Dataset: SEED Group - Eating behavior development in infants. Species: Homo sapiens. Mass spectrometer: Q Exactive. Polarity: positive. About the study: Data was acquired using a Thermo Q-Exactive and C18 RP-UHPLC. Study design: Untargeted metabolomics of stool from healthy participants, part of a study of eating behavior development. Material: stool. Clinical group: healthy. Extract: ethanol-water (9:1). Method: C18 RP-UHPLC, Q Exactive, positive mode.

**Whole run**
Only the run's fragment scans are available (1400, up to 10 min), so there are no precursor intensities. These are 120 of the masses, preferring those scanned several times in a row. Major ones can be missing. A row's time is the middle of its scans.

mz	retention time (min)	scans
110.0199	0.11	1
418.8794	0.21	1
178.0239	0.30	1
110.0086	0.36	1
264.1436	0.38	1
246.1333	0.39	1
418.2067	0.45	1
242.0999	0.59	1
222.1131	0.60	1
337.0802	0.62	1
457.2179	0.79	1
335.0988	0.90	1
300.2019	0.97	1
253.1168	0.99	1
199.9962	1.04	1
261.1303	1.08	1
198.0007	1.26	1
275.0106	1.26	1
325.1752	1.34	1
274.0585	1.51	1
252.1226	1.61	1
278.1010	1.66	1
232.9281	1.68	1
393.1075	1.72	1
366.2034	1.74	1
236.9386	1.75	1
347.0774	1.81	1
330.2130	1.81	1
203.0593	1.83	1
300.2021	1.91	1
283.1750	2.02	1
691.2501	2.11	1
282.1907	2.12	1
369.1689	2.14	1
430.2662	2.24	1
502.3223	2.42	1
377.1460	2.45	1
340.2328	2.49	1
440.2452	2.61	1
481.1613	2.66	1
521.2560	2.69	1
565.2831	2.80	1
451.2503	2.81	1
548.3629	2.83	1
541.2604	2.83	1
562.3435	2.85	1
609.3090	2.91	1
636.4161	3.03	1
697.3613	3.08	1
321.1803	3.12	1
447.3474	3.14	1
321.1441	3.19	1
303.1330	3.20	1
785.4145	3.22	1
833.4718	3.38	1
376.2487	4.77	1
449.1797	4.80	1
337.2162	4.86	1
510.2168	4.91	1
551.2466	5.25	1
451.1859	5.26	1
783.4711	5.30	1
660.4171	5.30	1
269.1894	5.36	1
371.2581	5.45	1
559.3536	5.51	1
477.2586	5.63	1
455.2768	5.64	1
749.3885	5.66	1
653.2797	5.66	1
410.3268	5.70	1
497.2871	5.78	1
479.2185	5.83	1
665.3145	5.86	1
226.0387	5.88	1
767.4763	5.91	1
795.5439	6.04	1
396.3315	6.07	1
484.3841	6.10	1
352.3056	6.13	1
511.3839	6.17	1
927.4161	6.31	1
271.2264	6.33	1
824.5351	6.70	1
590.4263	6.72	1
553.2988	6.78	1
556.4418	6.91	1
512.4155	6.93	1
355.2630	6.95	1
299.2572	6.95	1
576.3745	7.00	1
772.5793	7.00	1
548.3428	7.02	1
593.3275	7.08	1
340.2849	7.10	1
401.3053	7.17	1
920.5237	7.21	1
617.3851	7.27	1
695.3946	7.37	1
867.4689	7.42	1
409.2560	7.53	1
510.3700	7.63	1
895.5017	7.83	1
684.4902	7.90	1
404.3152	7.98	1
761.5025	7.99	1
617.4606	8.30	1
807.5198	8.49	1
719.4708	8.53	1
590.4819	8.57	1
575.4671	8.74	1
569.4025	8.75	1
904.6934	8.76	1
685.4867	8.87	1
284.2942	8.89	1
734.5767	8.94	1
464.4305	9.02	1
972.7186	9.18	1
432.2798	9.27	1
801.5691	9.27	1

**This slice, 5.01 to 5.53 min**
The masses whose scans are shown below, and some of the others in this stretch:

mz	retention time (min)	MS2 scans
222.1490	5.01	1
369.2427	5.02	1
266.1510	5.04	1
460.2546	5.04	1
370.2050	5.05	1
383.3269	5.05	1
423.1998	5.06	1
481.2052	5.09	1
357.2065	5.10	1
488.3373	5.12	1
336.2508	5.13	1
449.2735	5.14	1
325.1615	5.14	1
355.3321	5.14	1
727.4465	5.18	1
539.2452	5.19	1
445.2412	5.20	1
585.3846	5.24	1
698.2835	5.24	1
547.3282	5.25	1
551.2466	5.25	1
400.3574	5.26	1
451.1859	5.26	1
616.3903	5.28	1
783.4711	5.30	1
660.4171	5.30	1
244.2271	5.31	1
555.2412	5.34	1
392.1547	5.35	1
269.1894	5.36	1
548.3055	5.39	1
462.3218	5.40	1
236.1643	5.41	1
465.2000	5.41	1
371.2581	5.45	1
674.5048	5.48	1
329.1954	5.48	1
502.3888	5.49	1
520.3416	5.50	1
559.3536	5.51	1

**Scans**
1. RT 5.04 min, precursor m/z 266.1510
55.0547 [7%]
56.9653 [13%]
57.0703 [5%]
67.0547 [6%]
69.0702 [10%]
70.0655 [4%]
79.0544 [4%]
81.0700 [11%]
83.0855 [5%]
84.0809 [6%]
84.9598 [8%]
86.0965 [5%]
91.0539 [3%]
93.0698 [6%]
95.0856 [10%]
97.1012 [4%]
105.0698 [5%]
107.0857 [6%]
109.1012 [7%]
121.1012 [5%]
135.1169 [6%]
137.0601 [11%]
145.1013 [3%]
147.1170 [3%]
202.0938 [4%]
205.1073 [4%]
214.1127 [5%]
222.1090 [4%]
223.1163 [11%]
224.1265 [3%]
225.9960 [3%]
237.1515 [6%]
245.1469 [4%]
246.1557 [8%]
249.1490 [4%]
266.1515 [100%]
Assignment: Ion formula probably C13H25KNO2+. Another ion of the same compound would help confirm this.
Assigned peaks: 55.0547 C4H7+; 57.0703 C4H9+; 67.0547 C5H7+; 69.0702 C5H9+; 70.0655 C4H8N+; 79.0544 C6H7+; 81.0700 C6H9+; 83.0855 C6H11+; 84.0809 C5H10N+; 86.0965 C5H12N+; 91.0539 C7H7+; 93.0698 C7H9+; 95.0856 C7H11+; 97.1012 C7H13+; 105.0698 C8H9+; 107.0857 C8H11+; 109.1012 C8H13+; 121.1012 C9H13+; 135.1169 C10H15+; 145.1013 C11H13+; 147.1170 C11H15+; 214.1127 C13H19K+•; 266.1515 precursor

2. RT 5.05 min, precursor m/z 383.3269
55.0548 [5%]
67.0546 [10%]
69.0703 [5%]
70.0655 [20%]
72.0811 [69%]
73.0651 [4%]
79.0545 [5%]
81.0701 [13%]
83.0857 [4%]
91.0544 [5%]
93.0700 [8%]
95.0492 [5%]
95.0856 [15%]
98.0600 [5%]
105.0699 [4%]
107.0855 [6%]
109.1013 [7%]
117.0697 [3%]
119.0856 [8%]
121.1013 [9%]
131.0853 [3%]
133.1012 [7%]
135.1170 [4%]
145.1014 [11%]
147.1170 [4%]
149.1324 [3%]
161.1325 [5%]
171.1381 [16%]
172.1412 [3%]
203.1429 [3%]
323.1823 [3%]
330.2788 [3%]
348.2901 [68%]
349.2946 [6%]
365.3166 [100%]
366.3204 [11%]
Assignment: Likely formula C22H42N2O3 ([M+H]+, ion C22H43N2O3+).
Assigned peaks: 55.0548 C4H7+; 67.0546 C5H7+; 69.0703 C5H9+; 70.0655 C4H8N+; 72.0811 C4H10N+; 79.0545 C6H7+; 81.0701 C6H9+; 91.0544 C7H7+; 93.0700 C7H9+; 95.0492 C6H7O+; 95.0856 C7H11+; 98.0600 C5H8NO+; 105.0699 C8H9+; 107.0855 C8H11+; 109.1013 C8H13+; 119.0856 C9H11+; 121.1013 C9H13+; 135.1170 C10H15+; 145.1014 C11H13+; 147.1170 C11H15+; 161.1325 C12H17+; 171.1381 C10H19O2+; 348.2901 C22H38NO2+; 365.3166 C22H41N2O2+

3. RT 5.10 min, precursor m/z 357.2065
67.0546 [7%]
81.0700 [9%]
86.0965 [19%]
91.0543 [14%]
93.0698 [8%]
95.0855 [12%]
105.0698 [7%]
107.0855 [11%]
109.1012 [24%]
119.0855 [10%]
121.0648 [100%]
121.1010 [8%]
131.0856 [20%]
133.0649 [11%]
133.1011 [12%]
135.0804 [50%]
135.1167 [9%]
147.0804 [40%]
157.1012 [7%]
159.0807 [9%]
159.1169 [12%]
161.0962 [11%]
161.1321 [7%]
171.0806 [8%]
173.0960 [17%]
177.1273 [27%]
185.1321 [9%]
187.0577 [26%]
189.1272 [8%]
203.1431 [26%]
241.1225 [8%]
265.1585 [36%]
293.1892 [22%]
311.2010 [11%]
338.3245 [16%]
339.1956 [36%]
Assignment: Formula only (level 4): ion C22H29O4+; adduct uncertain.
Assigned peaks: 67.0546 C5H7+; 81.0700 C6H9+; 91.0543 C7H7+; 93.0698 C7H9+; 95.0855 C7H11+; 105.0698 C8H9+; 107.0855 C8H11+; 109.1012 C8H13+; 119.0855 C9H11+; 121.0648 C8H9O+; 121.1010 C9H13+; 131.0856 C10H11+; 133.0649 C9H9O+; 135.0804 C9H11O+; 135.1167 C10H15+; 147.0804 C10H11O+; 157.1012 C12H13+; 159.0807 C11H11O+; 159.1169 C12H15+; 161.0962 C11H13O+; 161.1321 C12H17+; 171.0806 C12H11O+; 173.0960 C12H13O+; 177.1273 C12H17O+; 185.1321 C14H17+; 189.1272 C13H17O+; 203.1431 C14H19O+; 241.1225 C16H17O2+; 265.1585 C19H21O+; 293.1892 C21H25O+; 311.2010 C21H27O2+; 339.1956 C22H27O3+

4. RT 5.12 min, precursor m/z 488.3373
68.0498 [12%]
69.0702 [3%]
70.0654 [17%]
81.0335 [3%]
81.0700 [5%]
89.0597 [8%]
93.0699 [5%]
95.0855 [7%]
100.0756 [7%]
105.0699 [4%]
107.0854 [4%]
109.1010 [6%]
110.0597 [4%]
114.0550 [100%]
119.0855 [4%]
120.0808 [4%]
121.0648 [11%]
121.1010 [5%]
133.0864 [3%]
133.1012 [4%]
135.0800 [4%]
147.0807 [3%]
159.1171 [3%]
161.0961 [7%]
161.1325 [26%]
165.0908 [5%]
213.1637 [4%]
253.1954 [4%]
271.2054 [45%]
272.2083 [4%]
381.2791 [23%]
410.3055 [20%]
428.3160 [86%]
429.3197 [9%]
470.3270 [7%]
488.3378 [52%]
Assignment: Composition C29H46NO5+; not identified further. Likely class: Steroids and steroid derivatives.
Assigned peaks: 68.0498 C4H6N+; 70.0654 C4H8N+; 81.0700 C6H9+; 93.0699 C7H9+; 95.0855 C7H11+; 100.0756 C5H10NO+; 107.0854 C8H11+; 109.1010 C8H13+; 114.0550 C5H8NO2+; 121.0648 C8H9O+; 121.1010 C9H13+; 135.0800 C9H11O+; 161.0961 C11H13O+; 161.1325 C12H17+; 165.0908 C10H13O2+; 253.1954 C19H25+; 271.2054 C19H27O+; 381.2791 C26H37O2+; 410.3055 C27H40NO2+; 428.3160 C27H42NO3+; 470.3270 C29H44NO4+; 488.3378 precursor

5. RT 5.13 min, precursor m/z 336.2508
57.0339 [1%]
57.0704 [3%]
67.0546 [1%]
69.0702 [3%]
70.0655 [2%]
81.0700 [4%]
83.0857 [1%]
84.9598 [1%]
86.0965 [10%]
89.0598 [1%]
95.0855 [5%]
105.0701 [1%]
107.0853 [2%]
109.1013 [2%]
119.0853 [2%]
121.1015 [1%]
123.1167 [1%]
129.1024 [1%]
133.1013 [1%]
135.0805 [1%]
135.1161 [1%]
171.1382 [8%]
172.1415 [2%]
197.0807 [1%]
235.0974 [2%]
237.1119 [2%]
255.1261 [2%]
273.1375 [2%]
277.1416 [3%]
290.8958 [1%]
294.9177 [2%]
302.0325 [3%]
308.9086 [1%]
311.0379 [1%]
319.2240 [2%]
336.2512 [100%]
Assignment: Composition C18H35NNaO3+; not identified further. Another ion of the same compound would help confirm this.
Assigned peaks: 57.0339 C3H5O+; 57.0704 C4H9+; 67.0546 C5H7+; 69.0702 C5H9+; 70.0655 C4H8N+; 81.0700 C6H9+; 83.0857 C6H11+; 86.0965 C5H12N+; 95.0855 C7H11+; 105.0701 C8H9+; 107.0853 C8H11+; 109.1013 C8H13+; 119.0853 C9H11+; 121.1015 C9H13+; 123.1167 C9H15+; 135.0805 C9H11O+; 135.1161 C10H15+; 171.1382 C10H19O2+; 319.2240 C18H32NaO3+; 336.2512 precursor

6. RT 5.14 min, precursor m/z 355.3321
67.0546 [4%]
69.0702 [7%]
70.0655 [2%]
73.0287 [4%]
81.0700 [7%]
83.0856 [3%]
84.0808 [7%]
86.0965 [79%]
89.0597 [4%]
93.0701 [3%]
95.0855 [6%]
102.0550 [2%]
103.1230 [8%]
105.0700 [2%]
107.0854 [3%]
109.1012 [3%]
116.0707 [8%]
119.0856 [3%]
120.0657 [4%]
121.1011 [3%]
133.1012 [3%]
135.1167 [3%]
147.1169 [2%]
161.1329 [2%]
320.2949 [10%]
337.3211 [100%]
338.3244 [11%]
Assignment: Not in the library, but it fragments like 3-hydroxytetradecanoyl cadaverine (CCCCCCCCCCCC(O)CC(=O)NCCCCCN) offset by +26.0157 = +C2H2. (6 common, 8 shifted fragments) Likely C21H42N2O2, observed as [M+H]+. The link is tentative.
Assigned peaks: 69.0702 C5H9+; 81.0700 C6H9+; 83.0856 C6H11+; 84.0808 C5H10N+; 86.0965 C5H12N+; 95.0855 C7H11+; 103.1230 C5H15N2+; 107.0854 C8H11+; 109.1012 C8H13+; 121.1011 C9H13+; 135.1167 C10H15+; 147.1169 C11H15+; 161.1329 C12H17+; 320.2949 C21H38NO+; 337.3211 C21H41N2O+

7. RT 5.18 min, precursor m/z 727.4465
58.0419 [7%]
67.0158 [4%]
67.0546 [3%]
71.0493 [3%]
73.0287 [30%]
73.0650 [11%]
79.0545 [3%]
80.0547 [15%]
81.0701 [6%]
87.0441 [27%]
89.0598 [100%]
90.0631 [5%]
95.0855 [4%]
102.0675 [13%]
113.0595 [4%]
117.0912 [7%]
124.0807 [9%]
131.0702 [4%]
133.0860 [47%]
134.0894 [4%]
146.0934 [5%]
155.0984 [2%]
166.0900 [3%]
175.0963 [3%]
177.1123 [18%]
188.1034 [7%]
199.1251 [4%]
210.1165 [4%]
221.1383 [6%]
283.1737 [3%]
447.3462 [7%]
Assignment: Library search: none. No confident formula. Small ions: 117.0912 C6H13O2+, 89.0598 C4H9O2+, 87.0441 C4H7O2+, 81.0701 C6H9+, 73.0650 C4H9O+, 73.0287 C3H5O2+. Often a marker: 89.0598 (polyethylene glycol unit); isomers are possible.

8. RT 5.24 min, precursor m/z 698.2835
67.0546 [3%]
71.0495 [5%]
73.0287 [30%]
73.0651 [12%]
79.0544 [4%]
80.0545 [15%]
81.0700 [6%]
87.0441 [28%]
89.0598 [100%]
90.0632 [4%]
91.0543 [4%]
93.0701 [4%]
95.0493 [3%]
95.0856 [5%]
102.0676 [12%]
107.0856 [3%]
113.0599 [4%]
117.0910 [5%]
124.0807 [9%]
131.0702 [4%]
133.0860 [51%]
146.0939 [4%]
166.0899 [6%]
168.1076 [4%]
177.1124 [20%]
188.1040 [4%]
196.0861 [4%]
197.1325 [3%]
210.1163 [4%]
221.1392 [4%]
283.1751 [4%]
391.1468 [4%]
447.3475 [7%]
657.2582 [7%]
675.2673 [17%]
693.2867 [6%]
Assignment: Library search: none. No confident formula. Small ions: 89.0598 C4H9O2+, 87.0441 C4H7O2+, 81.0700 C6H9+, 73.0651 C4H9O+, 73.0287 C3H5O2+. Often a marker: 89.0598 (polyethylene glycol unit); isomers are possible.

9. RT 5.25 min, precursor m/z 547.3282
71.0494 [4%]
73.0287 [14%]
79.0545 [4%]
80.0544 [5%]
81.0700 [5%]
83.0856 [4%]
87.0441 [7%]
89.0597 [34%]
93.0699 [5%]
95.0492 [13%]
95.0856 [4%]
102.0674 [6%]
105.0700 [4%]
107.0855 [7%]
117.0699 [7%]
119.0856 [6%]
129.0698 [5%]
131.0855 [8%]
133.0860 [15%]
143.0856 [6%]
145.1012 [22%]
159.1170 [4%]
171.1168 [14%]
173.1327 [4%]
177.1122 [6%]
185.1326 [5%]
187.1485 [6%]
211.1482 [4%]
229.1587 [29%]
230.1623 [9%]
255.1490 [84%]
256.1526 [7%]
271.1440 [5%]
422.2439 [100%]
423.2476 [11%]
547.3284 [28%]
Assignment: Ion formula probably C32H43N4O4+.
Assigned peaks: 71.0494 C4H7O+; 73.0287 C3H5O2+; 79.0545 C6H7+; 81.0700 C6H9+; 83.0856 C6H11+; 87.0441 C4H7O2+; 93.0699 C7H9+; 95.0492 C6H7O+; 95.0856 C7H11+; 105.0700 C8H9+; 107.0855 C8H11+; 117.0699 C9H9+; 119.0856 C9H11+; 129.0698 C10H9+; 131.0855 C10H11+; 143.0856 C11H11+; 145.1012 C11H13+; 159.1170 C12H15+; 171.1168 C13H15+; 173.1327 C13H17+; 185.1326 C14H17+; 187.1485 C14H19+; 211.1482 C16H19+; 229.1587 C16H21O+; 255.1490 C16H19N2O+; 271.1440 C16H19N2O2+; 422.2439 C25H32N3O3+; 547.3284 precursor

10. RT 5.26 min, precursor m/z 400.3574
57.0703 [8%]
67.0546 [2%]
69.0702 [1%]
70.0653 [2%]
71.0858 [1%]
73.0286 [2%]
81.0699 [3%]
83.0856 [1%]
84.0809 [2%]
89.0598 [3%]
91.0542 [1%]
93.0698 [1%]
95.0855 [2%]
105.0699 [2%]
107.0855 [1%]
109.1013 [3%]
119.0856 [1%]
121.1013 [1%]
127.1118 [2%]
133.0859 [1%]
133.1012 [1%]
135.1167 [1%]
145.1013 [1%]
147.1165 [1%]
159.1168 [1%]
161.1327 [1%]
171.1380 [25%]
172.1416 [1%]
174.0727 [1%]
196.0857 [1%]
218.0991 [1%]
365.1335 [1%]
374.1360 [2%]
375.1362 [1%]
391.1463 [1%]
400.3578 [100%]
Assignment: Composition C27H46NO+; not identified further. Another ion of the same compound would help confirm this.

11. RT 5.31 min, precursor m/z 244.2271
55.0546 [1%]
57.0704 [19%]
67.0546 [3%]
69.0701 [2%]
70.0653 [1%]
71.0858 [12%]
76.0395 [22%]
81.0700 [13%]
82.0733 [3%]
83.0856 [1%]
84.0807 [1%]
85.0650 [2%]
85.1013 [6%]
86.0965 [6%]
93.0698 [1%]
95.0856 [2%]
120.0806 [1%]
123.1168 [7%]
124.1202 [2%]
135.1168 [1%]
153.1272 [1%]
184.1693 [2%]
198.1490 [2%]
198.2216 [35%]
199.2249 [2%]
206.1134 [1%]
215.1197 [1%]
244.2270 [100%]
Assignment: Likely 2-(dodecylamino)acetic acid, CCCCCCCCCCCCNCC(=O)O or a close isomer (C14H29NO2, [M+H]+). Likely class: Carboxylic acids and derivatives.
Assigned peaks: 57.0704 C4H9+; 67.0546 C5H7+; 69.0701 C5H9+; 71.0858 C5H11+; 76.0395 C2H6NO2+; 81.0700 C6H9+; 85.0650 C5H9O+; 85.1013 C6H13+; 86.0965 C5H12N+; 95.0856 C7H11+; 123.1168 C9H15+; 184.1693 C11H22NO+; 198.2216 C13H28N+; 244.2270 precursor

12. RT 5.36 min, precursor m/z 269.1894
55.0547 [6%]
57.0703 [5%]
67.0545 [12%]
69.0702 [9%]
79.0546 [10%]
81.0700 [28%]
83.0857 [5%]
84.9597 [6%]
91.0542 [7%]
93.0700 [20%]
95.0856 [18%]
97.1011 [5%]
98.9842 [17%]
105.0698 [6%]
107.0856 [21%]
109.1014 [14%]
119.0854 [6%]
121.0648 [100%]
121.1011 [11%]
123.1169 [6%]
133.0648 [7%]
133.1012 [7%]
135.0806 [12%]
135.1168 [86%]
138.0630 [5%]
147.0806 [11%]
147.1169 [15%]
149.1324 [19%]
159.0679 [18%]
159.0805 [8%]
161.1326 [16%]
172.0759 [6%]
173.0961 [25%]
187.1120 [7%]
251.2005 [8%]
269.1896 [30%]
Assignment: Composition C19H25O+; not identified further. Likely class: Steroids and steroid derivatives.
Assigned peaks: 55.0547 C4H7+; 57.0703 C4H9+; 67.0545 C5H7+; 69.0702 C5H9+; 79.0546 C6H7+; 81.0700 C6H9+; 83.0857 C6H11+; 91.0542 C7H7+; 93.0700 C7H9+; 95.0856 C7H11+; 97.1011 C7H13+; 105.0698 C8H9+; 107.0856 C8H11+; 109.1014 C8H13+; 119.0854 C9H11+; 121.0648 C8H9O+; 121.1011 C9H13+; 123.1169 C9H15+; 133.0648 C9H9O+; 135.0806 C9H11O+; 135.1168 C10H15+; 147.0806 C10H11O+; 147.1169 C11H15+; 149.1324 C11H17+; 159.0805 C11H11O+; 161.1326 C12H17+; 173.0961 C12H13O+; 187.1120 C13H15O+; 269.1896 precursor

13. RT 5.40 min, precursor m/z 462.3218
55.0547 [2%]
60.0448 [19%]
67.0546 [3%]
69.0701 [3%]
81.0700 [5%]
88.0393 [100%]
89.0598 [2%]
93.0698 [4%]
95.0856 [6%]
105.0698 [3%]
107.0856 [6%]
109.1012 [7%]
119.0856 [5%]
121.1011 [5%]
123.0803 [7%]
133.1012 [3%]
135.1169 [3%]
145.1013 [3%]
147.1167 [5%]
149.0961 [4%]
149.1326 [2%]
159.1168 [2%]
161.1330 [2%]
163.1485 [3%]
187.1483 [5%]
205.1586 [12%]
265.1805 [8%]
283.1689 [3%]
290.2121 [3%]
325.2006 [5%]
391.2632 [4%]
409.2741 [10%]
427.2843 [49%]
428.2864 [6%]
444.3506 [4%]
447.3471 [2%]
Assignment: Ion formula probably C27H44NO5+. A better scan would help confirm this.
Assigned peaks: 81.0700 C6H9+; 95.0856 C7H11+; 107.0856 C8H11+; 109.1012 C8H13+; 119.0856 C9H11+; 121.1011 C9H13+; 123.0803 C8H11O+; 147.1167 C11H15+; 187.1483 C14H19+; 205.1586 C14H21O+; 265.1805 C16H25O3+; 325.2006 C18H29O5+; 409.2741 C27H37O3+; 427.2843 C27H39O4+

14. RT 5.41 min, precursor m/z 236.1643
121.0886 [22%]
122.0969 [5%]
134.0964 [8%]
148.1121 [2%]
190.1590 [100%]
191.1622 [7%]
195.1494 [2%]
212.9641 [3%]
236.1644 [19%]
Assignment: Likely formula C14H21NO2 ([M+H]+, ion C14H22NO2+). Likely class: Carboxylic acids and derivatives.
Ranked candidates for C14H21NO2 [M+H]+: 2-(2,6-dimethylanilino)-4-methylpentanoic acid, Cc1cccc(C)c1NC(CC(C)C)C(=O)O 0.11; 2-(3,5-dimethylanilino)-4-methylpentanoic acid, Cc1cc(C)cc(NC(CC(C)C)C(=O)O)c1 0.06; something else 0.83
Assigned peaks: 121.0886 C8H11N+•; 122.0969 C8H12N+; 134.0964 C9H12N+; 190.1590 C13H20N+; 236.1644 precursor

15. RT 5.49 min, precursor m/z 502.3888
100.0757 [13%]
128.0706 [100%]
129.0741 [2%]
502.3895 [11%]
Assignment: Ion formula probably C31H52NO4+. Likely class: Steroids and steroid derivatives.
Assigned peaks: 100.0757 C5H10NO+; 128.0706 C6H10NO2+; 502.3895 precursor

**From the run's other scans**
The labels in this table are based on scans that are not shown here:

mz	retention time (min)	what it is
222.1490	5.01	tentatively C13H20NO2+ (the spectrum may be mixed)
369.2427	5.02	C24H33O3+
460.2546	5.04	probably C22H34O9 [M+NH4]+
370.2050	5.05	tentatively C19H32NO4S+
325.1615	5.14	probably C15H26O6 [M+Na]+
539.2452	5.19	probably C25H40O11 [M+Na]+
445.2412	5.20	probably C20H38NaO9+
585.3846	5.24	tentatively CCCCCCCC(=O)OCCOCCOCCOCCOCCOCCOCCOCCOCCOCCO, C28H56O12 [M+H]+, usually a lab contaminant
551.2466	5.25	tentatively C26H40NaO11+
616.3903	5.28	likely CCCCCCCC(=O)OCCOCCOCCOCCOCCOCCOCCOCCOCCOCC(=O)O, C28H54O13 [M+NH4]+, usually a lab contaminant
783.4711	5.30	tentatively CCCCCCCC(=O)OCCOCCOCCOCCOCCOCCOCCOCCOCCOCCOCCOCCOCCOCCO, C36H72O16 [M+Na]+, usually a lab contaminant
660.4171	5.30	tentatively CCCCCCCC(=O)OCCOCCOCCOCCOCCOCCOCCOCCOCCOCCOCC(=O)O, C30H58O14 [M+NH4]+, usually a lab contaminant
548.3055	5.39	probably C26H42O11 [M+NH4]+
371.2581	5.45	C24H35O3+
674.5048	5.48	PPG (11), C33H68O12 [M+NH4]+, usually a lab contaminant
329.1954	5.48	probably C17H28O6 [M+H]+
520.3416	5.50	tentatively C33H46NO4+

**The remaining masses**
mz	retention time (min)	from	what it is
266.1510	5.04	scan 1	tentatively C13H25KNO2+
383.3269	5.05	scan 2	probably C22H42N2O3 [M+H]+
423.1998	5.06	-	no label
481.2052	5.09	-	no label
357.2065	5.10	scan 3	C22H29O4+
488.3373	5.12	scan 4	C29H46NO5+
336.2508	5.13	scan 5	probably C18H35NNaO3+
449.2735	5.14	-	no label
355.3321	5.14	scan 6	probably C21H42N2O2 [M+H]+
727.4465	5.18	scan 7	no label
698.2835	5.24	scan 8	no label
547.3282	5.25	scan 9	tentatively C32H43N4O4+
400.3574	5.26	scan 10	probably C27H46NO+
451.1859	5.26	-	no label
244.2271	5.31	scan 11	likely 2-(dodecylamino)acetic acid or an isomer, C14H29NO2 [M+H]+, usually a lab contaminant
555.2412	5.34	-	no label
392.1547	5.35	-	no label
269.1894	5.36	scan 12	C19H25O+
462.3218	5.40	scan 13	tentatively C27H44NO5+
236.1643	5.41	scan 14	probably C14H21NO2 [M+H]+
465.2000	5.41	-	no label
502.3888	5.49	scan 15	tentatively C31H52NO4+
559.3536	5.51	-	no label